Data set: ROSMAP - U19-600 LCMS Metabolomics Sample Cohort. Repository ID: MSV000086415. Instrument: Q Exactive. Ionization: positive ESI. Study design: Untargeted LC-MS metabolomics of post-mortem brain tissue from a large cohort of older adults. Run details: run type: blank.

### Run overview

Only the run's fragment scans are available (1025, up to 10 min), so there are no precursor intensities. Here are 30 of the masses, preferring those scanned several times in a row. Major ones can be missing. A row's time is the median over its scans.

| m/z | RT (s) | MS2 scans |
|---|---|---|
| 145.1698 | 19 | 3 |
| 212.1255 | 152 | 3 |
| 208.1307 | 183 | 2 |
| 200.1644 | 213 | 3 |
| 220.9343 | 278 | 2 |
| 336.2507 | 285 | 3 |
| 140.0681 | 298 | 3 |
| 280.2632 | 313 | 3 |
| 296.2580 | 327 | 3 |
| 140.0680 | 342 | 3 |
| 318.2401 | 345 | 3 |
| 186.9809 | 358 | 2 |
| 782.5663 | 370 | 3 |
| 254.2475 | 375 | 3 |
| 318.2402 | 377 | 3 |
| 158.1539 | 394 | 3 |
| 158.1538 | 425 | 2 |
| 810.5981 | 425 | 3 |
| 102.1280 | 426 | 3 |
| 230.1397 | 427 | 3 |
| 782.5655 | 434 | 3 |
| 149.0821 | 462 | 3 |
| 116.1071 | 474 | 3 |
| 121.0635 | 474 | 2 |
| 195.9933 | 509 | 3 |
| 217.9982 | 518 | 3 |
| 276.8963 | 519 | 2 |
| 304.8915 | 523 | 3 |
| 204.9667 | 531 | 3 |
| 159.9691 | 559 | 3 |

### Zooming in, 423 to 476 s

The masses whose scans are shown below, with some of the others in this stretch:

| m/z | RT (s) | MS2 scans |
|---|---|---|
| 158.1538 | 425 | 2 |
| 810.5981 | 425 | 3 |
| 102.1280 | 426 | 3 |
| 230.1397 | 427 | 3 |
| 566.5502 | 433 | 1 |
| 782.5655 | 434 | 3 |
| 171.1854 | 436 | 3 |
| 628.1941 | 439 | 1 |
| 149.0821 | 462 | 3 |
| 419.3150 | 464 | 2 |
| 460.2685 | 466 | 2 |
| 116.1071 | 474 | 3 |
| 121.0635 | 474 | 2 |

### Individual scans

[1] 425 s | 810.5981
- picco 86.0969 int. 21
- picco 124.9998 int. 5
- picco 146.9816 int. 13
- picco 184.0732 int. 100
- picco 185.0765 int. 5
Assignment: Likely formula C46H84NO8P ([M+H]+, ion C46H85NO8P+). (p = 0.93). Class: Glycerophospholipids.
Peak assignments:
- 86.0969 C5H12N+
- 124.9998 C2H6O4P+
- 184.0732 C5H15NO4P+

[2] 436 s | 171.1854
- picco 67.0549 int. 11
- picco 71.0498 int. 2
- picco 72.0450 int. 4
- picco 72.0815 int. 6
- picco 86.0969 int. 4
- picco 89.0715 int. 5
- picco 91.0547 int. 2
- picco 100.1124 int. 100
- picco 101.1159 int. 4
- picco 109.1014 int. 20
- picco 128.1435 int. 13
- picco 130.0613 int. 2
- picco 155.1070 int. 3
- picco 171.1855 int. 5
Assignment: Likely formula C10H22N2 ([M+H]+, ion C10H23N2+). (p = 0.91).
Peak assignments:
- 67.0549 C5H7+
- 72.0815 C4H10N+ (C6H13N lost)
- 86.0969 C5H12N+ (C5H11N lost)
- 100.1124 C6H14N+ (C4H9N lost)
- 128.1435 C8H18N+ (C2H5N lost)
- 171.1855 C10H23N2+ (precursor)

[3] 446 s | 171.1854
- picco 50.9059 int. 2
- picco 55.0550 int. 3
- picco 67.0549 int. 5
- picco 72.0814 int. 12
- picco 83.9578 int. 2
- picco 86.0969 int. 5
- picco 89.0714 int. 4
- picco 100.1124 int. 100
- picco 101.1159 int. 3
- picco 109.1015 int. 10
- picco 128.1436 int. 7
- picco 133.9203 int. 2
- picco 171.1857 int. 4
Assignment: Likely formula C10H22N2 ([M+H]+, ion C10H23N2+). (p = 0.90).
Peak assignments:
- 67.0549 C5H7+
- 72.0814 C4H10N+ (C6H13N lost)
- 86.0969 C5H12N+ (C5H11N lost)
- 100.1124 C6H14N+ (C4H9N lost)
- 128.1436 C8H18N+ (C2H5N lost)
- 171.1857 C10H23N2+ (precursor)

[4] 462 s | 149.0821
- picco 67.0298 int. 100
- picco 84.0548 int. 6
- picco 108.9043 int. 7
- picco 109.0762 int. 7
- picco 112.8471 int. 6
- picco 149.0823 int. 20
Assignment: Likely formula C7H8N4 ([M+H]+, ion C7H9N4+). (p = 0.90).
Peak assignments:
- 67.0298 C3H3N2+ (C4H6N2 lost)
- 84.0548 C3H6N3+ (C4H3N lost)
- 109.0762 C6H9N2+ (CN2 lost)
- 149.0823 C7H9N4+ (precursor)

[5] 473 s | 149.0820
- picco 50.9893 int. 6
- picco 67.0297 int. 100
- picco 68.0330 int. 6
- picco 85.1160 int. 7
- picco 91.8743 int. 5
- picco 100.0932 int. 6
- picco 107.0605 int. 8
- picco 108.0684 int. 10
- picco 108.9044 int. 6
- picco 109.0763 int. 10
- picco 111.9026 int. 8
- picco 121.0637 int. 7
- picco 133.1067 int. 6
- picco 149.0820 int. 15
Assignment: Composition C7H9N4+; not identified further. (p = 0.98).
Peak assignments:
- 67.0297 C3H3N2+ (C4H6N2 lost)
- 107.0605 C6H7N2+ (CH2N2 lost)
- 108.0684 C6H8N2+•
- 109.0763 C6H9N2+ (CN2 lost)
- 149.0820 C7H9N4+ (precursor)

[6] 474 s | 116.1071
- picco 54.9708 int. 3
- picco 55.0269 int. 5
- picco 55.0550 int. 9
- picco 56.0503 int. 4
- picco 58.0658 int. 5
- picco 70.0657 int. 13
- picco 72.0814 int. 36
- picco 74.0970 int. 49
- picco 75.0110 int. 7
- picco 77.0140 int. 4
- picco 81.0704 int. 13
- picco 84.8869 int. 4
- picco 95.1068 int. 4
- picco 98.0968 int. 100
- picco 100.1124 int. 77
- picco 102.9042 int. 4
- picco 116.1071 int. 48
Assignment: Composition C6H14NO+; not identified further. (p = 1.00). Class: Organooxygen compounds.
Peak assignments:
- 55.0550 C4H7+ (C2H7NO lost)
- 58.0658 C3H8N+ (C3H6O lost)
- 70.0657 C4H8N+ (C2H6O lost)
- 72.0814 C4H10N+ (C2H4O lost)
- 74.0970 C4H12N+ (C2H2O lost)
- 81.0704 C6H9+ (H2O + NH3 lost)
- 98.0968 C6H12N+ (H2O lost)
- 116.1071 C6H14NO+ (precursor)

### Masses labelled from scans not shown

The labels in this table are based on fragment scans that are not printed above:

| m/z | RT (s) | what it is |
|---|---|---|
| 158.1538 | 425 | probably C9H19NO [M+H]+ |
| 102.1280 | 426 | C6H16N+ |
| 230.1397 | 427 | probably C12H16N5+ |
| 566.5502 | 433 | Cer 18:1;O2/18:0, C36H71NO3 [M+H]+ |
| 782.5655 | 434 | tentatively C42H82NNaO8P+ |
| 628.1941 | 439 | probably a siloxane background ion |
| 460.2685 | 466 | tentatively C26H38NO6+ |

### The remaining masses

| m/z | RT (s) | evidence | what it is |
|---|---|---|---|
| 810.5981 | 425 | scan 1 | probably C46H84NO8P [M+H]+ |
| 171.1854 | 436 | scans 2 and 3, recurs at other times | probably C10H22N2 [M+H]+ (perhaps background, or a peak's tail) |
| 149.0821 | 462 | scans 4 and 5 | probably C7H8N4 [M+H]+ |
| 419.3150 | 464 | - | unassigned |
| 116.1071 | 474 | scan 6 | C6H14NO+ |
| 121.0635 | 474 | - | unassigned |